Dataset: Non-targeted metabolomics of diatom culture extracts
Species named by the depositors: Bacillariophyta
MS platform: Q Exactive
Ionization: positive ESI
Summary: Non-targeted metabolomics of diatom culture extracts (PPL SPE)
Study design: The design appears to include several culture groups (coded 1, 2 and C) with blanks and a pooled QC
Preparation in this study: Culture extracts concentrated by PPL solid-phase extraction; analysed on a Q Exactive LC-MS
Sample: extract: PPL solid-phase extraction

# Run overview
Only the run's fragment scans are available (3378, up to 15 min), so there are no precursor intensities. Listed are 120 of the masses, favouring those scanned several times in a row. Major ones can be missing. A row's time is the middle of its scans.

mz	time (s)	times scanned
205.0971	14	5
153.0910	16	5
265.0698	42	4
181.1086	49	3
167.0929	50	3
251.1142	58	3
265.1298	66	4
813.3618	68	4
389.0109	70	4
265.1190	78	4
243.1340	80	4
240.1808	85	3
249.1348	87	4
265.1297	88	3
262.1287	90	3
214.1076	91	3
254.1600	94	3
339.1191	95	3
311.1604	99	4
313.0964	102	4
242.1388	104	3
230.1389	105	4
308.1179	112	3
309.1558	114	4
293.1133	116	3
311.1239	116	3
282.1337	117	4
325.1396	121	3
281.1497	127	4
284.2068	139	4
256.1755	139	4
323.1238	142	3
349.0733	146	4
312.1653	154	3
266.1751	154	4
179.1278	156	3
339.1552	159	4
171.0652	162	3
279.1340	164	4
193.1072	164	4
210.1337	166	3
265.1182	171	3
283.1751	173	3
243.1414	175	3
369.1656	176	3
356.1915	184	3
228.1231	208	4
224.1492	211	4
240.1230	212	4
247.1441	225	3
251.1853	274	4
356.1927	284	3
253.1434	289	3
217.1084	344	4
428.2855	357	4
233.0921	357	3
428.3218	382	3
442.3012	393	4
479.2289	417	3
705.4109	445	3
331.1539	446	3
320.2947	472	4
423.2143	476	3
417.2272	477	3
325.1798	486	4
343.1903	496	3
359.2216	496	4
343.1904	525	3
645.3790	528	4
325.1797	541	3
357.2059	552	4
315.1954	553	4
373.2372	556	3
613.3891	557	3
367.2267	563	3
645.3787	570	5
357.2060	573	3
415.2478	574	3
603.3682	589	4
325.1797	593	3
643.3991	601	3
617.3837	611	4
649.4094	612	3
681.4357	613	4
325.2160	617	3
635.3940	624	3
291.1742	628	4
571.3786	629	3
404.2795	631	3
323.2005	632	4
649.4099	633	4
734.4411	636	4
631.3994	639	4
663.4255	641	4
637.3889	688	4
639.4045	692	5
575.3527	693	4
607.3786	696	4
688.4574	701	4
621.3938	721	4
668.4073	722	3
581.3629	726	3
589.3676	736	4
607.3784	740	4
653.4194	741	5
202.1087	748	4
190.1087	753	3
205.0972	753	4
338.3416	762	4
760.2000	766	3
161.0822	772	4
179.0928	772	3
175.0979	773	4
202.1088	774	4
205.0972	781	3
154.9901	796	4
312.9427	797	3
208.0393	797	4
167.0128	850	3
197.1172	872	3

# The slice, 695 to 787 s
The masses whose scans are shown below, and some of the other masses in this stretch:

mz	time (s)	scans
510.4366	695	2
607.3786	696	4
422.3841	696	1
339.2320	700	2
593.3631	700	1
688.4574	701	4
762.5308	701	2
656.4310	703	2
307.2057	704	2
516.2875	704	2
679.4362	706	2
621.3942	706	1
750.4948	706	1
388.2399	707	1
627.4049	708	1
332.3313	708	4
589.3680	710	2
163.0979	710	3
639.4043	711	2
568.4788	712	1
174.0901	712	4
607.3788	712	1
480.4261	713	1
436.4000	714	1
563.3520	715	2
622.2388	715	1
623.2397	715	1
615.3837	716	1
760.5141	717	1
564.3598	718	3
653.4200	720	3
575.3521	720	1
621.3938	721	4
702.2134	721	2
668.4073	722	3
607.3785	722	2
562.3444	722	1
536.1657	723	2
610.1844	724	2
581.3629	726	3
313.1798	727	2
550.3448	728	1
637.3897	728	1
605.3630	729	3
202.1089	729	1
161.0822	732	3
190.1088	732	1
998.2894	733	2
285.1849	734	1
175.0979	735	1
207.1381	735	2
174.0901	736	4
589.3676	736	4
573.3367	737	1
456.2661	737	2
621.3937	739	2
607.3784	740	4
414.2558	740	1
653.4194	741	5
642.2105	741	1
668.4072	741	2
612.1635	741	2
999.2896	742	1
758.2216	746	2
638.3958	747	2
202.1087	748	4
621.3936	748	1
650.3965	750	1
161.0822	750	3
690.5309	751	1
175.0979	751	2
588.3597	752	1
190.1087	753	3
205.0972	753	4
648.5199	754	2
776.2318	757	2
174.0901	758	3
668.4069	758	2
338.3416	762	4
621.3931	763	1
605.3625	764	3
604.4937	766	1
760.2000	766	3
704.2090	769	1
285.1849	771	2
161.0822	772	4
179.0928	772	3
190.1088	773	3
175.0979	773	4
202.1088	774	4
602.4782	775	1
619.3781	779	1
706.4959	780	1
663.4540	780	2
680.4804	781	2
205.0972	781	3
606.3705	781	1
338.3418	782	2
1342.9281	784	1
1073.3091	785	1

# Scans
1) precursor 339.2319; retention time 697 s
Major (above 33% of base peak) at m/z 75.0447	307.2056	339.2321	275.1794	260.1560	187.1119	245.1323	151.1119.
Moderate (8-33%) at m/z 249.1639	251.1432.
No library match. No formula scored well. Mass differences fit CH4O to 307.2056. Low-mass fragments fit 151.1119 C10H15O+.

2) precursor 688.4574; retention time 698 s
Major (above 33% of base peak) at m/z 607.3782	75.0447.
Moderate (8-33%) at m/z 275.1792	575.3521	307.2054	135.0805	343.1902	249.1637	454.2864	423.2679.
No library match. No formula scored well.

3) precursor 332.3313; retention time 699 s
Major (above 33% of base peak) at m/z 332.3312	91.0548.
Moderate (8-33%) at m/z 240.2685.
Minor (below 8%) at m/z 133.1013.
The ion is C23H42N+. Confidence 1.00. Likely class: Benzene and substituted derivatives.
Peak assignments: 91.0548 C7H7+; 240.2685 C16H34N+ (loss of C7H8); 332.3312 C23H42N+ (precursor)

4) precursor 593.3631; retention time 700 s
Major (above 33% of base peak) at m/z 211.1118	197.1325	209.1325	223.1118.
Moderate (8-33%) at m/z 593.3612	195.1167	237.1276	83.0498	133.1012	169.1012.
Best ion formula, uncertain: C40H49O4+. Confidence 0.67.
Peak assignments: 83.0498 C5H7O+; 169.1012 C13H13+; 195.1167 C15H15+; 197.1325 C15H17+; 209.1325 C16H17+; 211.1118 C15H15O+; 223.1118 C16H15O+; 237.1276 C17H17O+; 593.3612 C40H49O4+ (precursor)

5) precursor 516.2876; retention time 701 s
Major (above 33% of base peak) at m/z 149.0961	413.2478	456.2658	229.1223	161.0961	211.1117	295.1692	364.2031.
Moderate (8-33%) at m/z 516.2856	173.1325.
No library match. Formula candidates: C29H43NO5P+, score 0.22. Mass differences fit C2H4O2 to 456.2658. Low-mass fragments fit 173.1325 C13H17+.

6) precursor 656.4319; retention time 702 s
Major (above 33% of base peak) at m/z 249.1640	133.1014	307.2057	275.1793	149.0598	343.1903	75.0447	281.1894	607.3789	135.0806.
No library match. Formula candidates: C42H58NO5+, score 0.30.

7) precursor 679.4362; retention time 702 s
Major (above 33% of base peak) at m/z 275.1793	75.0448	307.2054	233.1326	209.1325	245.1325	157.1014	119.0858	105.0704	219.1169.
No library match. No formula scored well. Low-mass fragments fit 157.1014 C12H13+, 119.0858 C9H11+, 105.0704 C8H9+.

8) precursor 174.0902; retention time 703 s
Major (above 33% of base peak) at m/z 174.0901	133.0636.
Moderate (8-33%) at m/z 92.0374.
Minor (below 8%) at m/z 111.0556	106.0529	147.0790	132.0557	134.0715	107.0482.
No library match. No formula scored well. Mass differences fit HCN to 147.0790. Low-mass fragments fit 134.0715 C7H8N3+, 132.0557 C7H6N3+.

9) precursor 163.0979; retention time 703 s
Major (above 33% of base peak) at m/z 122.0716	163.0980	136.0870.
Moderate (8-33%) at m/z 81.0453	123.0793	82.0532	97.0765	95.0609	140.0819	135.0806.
The ion is C8H11N4+. Confidence 1.00.
Peak assignments: 81.0453 C4H5N2+ (loss of C4H6N2); 95.0609 C5H7N2+ (loss of C3H4N2); 97.0765 C5H9N2+ (loss of C3H2N2); 122.0716 C6H8N3+ (loss of C2H3N); 136.0870 C7H10N3+ (loss of HCN); 163.0980 C8H11N4+ (precursor)

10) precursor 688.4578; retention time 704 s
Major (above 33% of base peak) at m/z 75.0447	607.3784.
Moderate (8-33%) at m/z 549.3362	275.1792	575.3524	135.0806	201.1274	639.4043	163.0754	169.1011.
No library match. No formula scored well. Low-mass fragments fit 169.1011 C13H13+.

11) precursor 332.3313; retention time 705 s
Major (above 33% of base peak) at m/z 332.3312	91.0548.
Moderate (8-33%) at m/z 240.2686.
Benzyl-dimethyl-tetradecylammonium, CCCCCCCCCCCCCC[N+](C)(C)Cc1ccccc1 or a close isomer (C23H42N, [M]+). Confidence 0.97. Likely class: Benzene and substituted derivatives.
Peak assignments: 91.0548 C7H7+; 240.2686 C16H34N+ (loss of C7H8); 332.3312 C23H42N+ (precursor)

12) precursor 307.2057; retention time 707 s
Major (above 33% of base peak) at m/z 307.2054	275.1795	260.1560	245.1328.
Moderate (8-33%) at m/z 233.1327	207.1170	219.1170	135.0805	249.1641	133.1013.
Best ion formula, uncertain: C22H27O+. Confidence 0.75.
Peak assignments: 207.1170 C16H15+; 219.1170 C17H15+ (loss of C5H12O); 233.1327 C18H17+ (loss of C4H10O); 245.1328 C19H17+; 249.1641 C19H21+ (loss of C3H6O); 260.1560 C20H20+•; 275.1795 C21H23+ (loss of CH4O); 307.2054 C22H27O+ (precursor)

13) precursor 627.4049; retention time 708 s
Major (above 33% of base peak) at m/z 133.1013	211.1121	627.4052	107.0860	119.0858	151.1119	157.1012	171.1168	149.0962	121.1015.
Best formula C41H54O5 as [M+H]+; not identified further.
Peak assignments: 107.0860 C8H11+; 119.0858 C9H11+; 151.1119 C10H15O+; 157.1012 C12H13+; 171.1168 C13H15+; 211.1121 C15H15O+; 627.4052 C41H55O5+ (precursor)

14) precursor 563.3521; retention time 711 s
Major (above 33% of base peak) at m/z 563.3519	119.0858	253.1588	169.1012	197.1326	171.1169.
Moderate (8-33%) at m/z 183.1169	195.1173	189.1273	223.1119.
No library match. Formula candidates: C39H47O3+, score 0.52. Top candidate: [M+H]+ of C39H46O3. Under C39H47O3+: assigned ions: 253.1588 C18H21O+, 223.1119 C16H15O+, 197.1326 C15H17+, 195.1173 C15H15+, 189.1273 C13H17O+, 183.1169 C14H15+, 171.1169 C13H15+, 169.1012 C13H13+, 119.0858 C9H11+.

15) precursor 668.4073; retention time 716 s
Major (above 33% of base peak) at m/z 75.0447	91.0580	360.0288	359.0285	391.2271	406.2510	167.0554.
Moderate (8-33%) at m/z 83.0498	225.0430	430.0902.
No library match. No formula scored well.

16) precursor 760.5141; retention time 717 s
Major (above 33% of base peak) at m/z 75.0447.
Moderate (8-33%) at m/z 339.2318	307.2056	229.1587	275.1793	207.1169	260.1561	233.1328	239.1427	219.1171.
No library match. No formula scored well.

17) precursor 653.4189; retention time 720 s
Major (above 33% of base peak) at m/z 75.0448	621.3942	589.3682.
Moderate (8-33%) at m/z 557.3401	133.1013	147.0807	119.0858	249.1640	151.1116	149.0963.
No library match. No formula scored well. Mass differences fit CH4O to 621.3942. Low-mass fragments fit 151.1116 C10H15O+, 119.0858 C9H11+.

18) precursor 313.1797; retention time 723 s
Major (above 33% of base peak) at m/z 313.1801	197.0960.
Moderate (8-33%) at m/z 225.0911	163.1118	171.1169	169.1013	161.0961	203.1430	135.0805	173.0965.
The ion is C20H25O3+. Confidence 1.00.
Peak assignments: 161.0961 C11H13O+; 163.1118 C11H15O+; 169.1013 C13H13+; 171.1169 C13H15+; 173.0965 C12H13O+; 197.0960 C14H13O+; 203.1430 C14H19O+; 225.0911 C15H13O2+ (loss of C5H12O); 313.1801 C20H25O3+ (precursor)

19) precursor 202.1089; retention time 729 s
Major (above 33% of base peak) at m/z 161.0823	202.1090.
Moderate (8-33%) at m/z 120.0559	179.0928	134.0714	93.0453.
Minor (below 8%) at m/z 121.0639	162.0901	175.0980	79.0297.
The ion is C10H12N5+. Confidence 0.99.
Peak assignments: 79.0297 C4H3N2+; 93.0453 C5H5N2+; 120.0559 C6H6N3+ (loss of C4H6N2); 134.0714 C7H8N3+ (loss of C3H4N2); 161.0823 C8H9N4+ (loss of C2H3N); 175.0980 C9H11N4+ (loss of HCN); 202.1090 C10H12N5+ (precursor)

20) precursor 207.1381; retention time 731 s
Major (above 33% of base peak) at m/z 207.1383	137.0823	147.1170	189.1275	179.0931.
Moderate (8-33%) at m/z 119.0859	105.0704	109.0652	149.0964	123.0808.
The ion is C13H19O2+. Confidence 1.00.
Peak assignments: 105.0704 C8H9+; 109.0652 C7H9O+ (loss of C6H10O); 119.0859 C9H11+ (loss of C4H8O2); 147.1170 C11H15+ (loss of C2H4O2); 189.1275 C13H17O+ (loss of H2O); 207.1383 C13H19O2+ (precursor)

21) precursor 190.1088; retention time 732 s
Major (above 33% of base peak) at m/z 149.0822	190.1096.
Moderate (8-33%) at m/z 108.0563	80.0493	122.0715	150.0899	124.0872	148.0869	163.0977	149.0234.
The ion is C9H12N5+. Confidence 0.99.
Peak assignments: 80.0493 C5H6N+; 108.0563 C5H6N3+ (loss of C4H6N2); 122.0715 C6H8N3+ (loss of C3H4N2); 124.0872 C6H10N3+ (loss of C3H2N2); 148.0869 C8H10N3+ (loss of CH2N2); 149.0822 C7H9N4+ (loss of C2H3N); 150.0899 C7H10N4+•; 163.0977 C8H11N4+ (loss of HCN); 190.1096 C9H12N5+ (precursor)

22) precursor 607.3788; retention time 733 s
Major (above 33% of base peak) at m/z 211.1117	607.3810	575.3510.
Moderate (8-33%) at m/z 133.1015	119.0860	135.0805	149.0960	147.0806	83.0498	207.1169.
Best ion formula, uncertain: C41H51O4+. Confidence 0.64.
Peak assignments: 83.0498 C5H7O+; 119.0860 C9H11+; 147.0806 C10H11O+; 207.1169 C16H15+; 211.1117 C15H15O+; 575.3510 C40H47O3+ (loss of CH4O); 607.3810 C41H51O4+ (precursor)

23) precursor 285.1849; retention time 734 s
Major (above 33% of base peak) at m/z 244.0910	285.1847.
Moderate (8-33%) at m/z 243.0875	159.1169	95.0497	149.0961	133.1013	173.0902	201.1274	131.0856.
The ion is C19H25O2+. Some main peaks are unassigned, so the spectrum may be mixed.

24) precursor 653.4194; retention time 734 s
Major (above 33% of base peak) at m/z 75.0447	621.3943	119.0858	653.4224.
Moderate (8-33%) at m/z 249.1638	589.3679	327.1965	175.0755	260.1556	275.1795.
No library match. No formula scored well. Mass differences fit CH4O to 621.3943. Low-mass fragments fit 119.0858 C9H11+.

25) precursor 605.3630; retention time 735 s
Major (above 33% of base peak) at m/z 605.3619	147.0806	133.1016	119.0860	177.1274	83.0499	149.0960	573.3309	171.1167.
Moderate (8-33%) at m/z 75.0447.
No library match. Formula candidates: C41H49O4+, score 0.44. Low-mass fragments fit 171.1167 C13H15+, 119.0860 C9H11+.

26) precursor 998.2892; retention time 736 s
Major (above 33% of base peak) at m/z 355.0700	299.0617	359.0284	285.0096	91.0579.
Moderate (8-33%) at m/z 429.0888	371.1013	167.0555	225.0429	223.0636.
Likely siloxane background ion. Confidence 0.95.

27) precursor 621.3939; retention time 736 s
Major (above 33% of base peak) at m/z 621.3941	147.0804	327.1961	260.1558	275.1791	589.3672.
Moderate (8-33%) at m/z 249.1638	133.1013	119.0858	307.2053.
Best ion formula, uncertain: C42H53O4+. Confidence 0.88.
Peak assignments: 119.0858 C9H11+; 147.0804 C10H11O+; 249.1638 C19H21+; 260.1558 C20H20+•; 275.1791 C21H23+; 307.2053 C22H27O+; 327.1961 C21H27O3+; 589.3672 C41H49O3+ (loss of CH4O); 621.3941 C42H53O4+ (precursor)

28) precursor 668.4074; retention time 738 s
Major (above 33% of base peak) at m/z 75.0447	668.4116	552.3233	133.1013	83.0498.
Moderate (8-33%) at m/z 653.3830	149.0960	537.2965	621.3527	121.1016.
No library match. No formula scored well.

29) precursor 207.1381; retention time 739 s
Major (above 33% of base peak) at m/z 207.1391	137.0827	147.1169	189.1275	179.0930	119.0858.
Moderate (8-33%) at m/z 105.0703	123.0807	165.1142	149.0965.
The ion is C13H19O2+. Confidence 1.00.
Peak assignments: 105.0703 C8H9+; 119.0858 C9H11+ (loss of C4H8O2); 147.1169 C11H15+ (loss of C2H4O2); 189.1275 C13H17O+ (loss of H2O); 207.1391 C13H19O2+ (precursor)

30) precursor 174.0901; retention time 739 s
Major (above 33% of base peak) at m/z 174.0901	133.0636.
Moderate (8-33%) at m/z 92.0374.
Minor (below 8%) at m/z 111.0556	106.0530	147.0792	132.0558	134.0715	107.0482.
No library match. No formula scored well. Mass differences fit HCN to 147.0792. Low-mass fragments fit 134.0715 C7H8N3+, 132.0558 C7H6N3+.

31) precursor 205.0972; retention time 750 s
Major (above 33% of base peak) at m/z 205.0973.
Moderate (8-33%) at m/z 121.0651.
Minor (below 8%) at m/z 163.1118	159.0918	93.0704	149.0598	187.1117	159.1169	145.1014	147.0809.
The ion is C11H13N2O2+. Confidence 1.00.
Peak assignments: 93.0704 C7H9+; 121.0651 C8H9O+ (loss of C3H4N2O); 147.0809 C10H11O+ (loss of CH2N2O); 149.0598 C9H9O2+ (loss of C2H4N2); 159.0918 C10H11N2+ (loss of CH2O2); 205.0973 C11H13N2O2+ (precursor)

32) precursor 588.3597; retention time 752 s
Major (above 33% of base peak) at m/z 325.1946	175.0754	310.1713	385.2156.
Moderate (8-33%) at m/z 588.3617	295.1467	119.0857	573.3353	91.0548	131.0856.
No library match. No formula scored well. Low-mass fragments fit 131.0856 C10H11+, 119.0857 C9H11+, 91.0548 C7H7+. Often a marker: 91.0548 (benzyl or tropylium); isomers are possible.

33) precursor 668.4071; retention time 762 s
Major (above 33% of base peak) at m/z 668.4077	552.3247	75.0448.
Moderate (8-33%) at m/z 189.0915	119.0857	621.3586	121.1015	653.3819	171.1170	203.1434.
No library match. No formula scored well. Low-mass fragments fit 171.1170 C13H15+, 119.0857 C9H11+.

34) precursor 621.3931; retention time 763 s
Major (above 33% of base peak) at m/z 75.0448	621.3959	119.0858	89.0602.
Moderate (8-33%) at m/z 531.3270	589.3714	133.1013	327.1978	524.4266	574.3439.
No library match. No formula scored well. Low-mass fragments fit 119.0858 C9H11+, 89.0602 C4H9O2+. Often a marker: 89.0602 (polyethylene glycol unit); isomers are possible.

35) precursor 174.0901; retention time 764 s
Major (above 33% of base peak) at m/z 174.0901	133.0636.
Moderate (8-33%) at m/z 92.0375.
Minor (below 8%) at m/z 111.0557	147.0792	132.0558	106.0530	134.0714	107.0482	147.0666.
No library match. No formula scored well. Mass differences fit HCN to 147.0792. Low-mass fragments fit 134.0714 C7H8N3+, 132.0558 C7H6N3+.

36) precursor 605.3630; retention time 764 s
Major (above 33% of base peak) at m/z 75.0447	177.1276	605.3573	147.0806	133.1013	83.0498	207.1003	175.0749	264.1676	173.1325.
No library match. No formula scored well. Low-mass fragments fit 173.1325 C13H17+.

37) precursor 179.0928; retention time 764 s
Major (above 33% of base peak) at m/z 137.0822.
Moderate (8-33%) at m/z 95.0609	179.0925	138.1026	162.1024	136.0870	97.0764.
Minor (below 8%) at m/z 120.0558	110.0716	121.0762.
Likely formula C8H10N4O ([M+H]+, ion C8H11N4O+). Confidence 0.80.
Peak assignments: 95.0609 C5H7N2+ (loss of C3H4N2O); 97.0764 C5H9N2+ (loss of C3H2N2O); 110.0716 C5H8N3+ (loss of C3H3NO); 120.0558 C6H6N3+ (loss of C2H5NO); 121.0762 C7H9N2+ (loss of CH2N2O); 136.0870 C7H10N3+ (loss of HNCO); 137.0822 C6H9N4+ (loss of C2H2O); 179.0925 C8H11N4O+ (precursor)

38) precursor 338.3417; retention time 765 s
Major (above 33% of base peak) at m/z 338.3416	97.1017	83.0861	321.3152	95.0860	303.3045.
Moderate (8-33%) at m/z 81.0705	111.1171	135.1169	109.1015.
Likely formula C22H43NO ([M+H]+, ion C22H44NO+). Confidence 0.98. Likely class: Fatty Acyls.
Peak assignments: 81.0705 C6H9+; 83.0861 C6H11+; 95.0860 C7H11+; 97.1017 C7H13+; 109.1015 C8H13+; 111.1171 C8H15+; 135.1169 C10H15+; 303.3045 C22H39+ (loss of H2O + NH3); 321.3152 C22H41O+ (loss of NH3); 338.3416 C22H44NO+ (precursor)

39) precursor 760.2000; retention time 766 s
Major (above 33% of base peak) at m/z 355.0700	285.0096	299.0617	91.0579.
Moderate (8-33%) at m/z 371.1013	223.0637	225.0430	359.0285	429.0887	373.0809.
Likely siloxane background ion. Confidence 0.95.

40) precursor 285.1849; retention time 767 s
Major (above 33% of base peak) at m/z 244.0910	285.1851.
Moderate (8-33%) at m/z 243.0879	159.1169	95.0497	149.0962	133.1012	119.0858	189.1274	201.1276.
The ion is C19H25O2+.

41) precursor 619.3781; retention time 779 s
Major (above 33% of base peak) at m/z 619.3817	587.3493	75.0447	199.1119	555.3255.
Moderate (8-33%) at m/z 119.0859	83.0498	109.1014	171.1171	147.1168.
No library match. No formula scored well. Low-mass fragments fit 171.1171 C13H15+, 147.1168 C11H15+, 119.0859 C9H11+, 109.1014 C8H13+.

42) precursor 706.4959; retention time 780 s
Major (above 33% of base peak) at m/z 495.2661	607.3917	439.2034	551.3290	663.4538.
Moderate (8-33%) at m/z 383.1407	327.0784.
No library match. Formula candidates: C44H69NO4P+, score 0.22.

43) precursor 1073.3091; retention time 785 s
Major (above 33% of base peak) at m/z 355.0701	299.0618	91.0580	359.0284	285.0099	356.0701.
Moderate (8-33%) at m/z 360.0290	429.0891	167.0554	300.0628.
Likely siloxane background ion. Confidence 0.95.

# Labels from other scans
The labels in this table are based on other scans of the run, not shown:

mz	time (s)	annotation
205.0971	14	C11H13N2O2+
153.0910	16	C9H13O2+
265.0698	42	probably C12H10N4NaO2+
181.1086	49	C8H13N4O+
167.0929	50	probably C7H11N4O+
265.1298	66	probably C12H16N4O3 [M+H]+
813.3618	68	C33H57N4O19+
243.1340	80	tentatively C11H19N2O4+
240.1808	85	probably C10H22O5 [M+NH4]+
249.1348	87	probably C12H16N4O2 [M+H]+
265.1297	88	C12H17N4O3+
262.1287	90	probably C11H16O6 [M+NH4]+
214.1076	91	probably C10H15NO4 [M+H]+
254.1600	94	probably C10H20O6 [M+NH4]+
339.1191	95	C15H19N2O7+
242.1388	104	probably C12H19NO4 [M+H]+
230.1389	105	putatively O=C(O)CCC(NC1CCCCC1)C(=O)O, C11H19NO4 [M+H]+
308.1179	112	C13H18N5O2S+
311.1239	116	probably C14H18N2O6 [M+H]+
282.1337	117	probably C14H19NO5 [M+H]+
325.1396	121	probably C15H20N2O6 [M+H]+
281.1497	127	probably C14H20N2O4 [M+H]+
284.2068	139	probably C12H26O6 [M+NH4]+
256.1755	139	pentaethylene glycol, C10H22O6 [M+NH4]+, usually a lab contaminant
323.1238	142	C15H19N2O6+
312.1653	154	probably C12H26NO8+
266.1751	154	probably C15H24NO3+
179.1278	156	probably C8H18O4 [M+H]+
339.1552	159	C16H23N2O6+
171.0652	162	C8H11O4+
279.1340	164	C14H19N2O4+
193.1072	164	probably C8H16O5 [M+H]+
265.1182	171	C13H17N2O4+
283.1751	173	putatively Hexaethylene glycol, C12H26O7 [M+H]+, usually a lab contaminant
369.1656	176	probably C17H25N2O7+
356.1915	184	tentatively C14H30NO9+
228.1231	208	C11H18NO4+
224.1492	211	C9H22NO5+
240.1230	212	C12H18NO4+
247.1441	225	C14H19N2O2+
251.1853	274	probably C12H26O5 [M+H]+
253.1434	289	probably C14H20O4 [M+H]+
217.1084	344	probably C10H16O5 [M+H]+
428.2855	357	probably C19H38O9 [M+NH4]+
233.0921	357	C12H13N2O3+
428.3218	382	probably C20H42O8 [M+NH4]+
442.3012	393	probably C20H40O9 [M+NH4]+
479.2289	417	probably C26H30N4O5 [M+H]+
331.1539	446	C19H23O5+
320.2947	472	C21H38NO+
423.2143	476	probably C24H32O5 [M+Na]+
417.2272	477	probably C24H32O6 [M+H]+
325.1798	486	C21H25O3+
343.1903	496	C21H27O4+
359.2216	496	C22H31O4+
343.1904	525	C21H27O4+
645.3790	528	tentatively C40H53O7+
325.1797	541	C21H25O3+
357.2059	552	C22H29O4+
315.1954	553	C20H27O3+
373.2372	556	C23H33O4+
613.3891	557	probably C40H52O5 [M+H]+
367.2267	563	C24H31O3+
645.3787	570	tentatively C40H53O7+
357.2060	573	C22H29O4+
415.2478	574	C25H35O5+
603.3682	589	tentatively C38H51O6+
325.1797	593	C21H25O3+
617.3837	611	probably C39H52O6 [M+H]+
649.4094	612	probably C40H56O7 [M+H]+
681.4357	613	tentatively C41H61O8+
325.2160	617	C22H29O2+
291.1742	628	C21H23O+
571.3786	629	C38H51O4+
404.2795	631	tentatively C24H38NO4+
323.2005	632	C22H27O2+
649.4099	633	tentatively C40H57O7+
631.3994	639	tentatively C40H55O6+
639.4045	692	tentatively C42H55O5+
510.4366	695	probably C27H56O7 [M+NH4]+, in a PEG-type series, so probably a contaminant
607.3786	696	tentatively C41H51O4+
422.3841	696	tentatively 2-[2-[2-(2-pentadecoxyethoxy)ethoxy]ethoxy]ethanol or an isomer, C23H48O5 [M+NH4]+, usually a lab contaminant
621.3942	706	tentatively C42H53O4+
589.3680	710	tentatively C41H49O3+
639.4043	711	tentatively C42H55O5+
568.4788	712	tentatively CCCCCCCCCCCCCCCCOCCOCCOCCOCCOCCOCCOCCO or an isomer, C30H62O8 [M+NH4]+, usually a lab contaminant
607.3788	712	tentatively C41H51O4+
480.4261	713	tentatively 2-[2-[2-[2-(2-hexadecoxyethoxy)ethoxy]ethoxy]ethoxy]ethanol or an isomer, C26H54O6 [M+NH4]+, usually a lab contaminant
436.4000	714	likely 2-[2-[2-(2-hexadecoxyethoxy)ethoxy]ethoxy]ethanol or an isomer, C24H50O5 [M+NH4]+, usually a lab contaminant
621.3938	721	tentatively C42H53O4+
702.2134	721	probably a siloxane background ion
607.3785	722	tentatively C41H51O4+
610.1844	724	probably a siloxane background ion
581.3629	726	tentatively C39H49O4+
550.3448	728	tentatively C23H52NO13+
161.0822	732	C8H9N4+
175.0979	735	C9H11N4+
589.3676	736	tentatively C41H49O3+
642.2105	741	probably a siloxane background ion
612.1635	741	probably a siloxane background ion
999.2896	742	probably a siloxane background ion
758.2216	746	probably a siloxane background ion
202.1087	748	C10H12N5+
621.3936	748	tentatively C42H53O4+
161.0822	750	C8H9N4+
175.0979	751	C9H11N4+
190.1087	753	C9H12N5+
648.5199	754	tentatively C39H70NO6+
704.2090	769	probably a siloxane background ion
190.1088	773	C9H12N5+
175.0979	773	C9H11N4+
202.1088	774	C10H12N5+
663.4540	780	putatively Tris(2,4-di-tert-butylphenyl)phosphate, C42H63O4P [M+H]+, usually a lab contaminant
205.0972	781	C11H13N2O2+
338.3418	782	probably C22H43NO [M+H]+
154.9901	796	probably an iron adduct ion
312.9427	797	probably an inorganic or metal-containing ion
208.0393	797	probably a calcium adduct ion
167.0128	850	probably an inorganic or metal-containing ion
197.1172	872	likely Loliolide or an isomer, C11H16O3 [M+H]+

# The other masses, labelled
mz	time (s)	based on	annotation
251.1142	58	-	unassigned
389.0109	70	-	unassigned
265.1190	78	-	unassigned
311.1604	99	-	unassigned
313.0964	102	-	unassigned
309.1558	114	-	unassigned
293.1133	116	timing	probably [M+H-H2O]+ of the molecule that gives 311.1239 (C14H18N2O6)
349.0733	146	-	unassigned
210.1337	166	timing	probably [M+NH4]+ of the molecule that gives 193.1072 (C8H16O5)
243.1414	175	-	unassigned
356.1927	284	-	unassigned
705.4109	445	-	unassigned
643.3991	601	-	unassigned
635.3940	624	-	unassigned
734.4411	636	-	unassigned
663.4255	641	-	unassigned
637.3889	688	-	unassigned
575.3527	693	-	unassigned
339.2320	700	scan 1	unassigned
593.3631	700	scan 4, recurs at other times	tentatively C40H49O4+ (perhaps background, or a peak's tail)
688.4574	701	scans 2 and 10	unassigned
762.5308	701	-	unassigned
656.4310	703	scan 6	unassigned
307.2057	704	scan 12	tentatively C22H27O+
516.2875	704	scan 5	unassigned
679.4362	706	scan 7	unassigned
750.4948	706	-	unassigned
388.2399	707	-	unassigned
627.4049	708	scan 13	probably C41H54O5 [M+H]+
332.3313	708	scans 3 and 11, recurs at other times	Benzyl-dimethyl-tetradecylammonium or an isomer, C23H42N [M]+, usually a lab contaminant (perhaps background, or a peak's tail)
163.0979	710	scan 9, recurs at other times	C8H11N4+ (perhaps background, or a peak's tail)
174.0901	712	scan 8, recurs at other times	unassigned (perhaps background, or a peak's tail)
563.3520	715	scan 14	unassigned
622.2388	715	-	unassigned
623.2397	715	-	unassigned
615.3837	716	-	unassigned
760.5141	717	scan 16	unassigned
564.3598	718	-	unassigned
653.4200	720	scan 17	unassigned
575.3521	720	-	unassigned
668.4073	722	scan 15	unassigned
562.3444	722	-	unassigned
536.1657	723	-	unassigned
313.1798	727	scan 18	C20H25O3+
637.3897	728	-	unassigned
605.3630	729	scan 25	unassigned
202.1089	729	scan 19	C10H12N5+
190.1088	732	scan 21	C9H12N5+
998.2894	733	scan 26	probably a siloxane background ion
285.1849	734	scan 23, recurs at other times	probably C19H25O2+ (the spectrum may be mixed) (perhaps background, or a peak's tail)
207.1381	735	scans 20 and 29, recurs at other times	C13H19O2+ (perhaps background, or a peak's tail)
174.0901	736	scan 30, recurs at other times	unassigned (perhaps background, or a peak's tail)
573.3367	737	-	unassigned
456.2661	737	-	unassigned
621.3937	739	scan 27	tentatively C42H53O4+
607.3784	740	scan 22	tentatively C41H51O4+
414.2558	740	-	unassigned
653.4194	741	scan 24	unassigned
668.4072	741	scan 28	unassigned
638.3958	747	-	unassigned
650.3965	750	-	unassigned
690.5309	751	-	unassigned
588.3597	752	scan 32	unassigned
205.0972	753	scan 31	C11H13N2O2+
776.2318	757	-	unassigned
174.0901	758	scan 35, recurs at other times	unassigned (perhaps background, or a peak's tail)
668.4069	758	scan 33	unassigned
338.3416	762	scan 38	probably C22H43NO [M+H]+
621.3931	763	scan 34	unassigned
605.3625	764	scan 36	unassigned
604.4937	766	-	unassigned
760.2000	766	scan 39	probably a siloxane background ion
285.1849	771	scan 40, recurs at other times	probably C19H25O2+ (perhaps background, or a peak's tail)
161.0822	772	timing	probably [M+H-H2O]+ of the molecule that gives 179.0928 (C8H10N4O)
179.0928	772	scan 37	probably C8H10N4O [M+H]+
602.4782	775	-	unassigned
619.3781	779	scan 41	unassigned
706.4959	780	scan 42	unassigned
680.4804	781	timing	probably [M+NH4]+ of the molecule that gives 663.4540 (putatively Tris(2,4-di-tert-butylphenyl)phosphate), usually a lab contaminant
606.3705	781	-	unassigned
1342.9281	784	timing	probably [2M+NH4]+ of the molecule that gives 663.4540 (putatively Tris(2,4-di-tert-butylphenyl)phosphate), usually a lab contaminant
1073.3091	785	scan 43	probably a siloxane background ion

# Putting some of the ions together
- At 116 s, 2 masses probably come from one molecule, C14H18N2O6: 311.1239 [M+H]+ and 293.1133 [M+H-H2O]+.
- At 164 s, 2 masses probably come from one molecule, C8H16O5: 193.1072 [M+H]+ and 210.1337 [M+NH4]+.
- At 772 s, 2 masses probably come from one molecule, C8H10N4O: 179.0928 [M+H]+ and 161.0822 [M+H-H2O]+.
- At 780 s, 3 masses probably come from one molecule, putatively Tris(2,4-di-tert-butylphenyl)phosphate (C42H63O4P), usually a lab contaminant: 663.4540 [M+H]+, 680.4804 [M+NH4]+ and 1342.9281 [2M+NH4]+.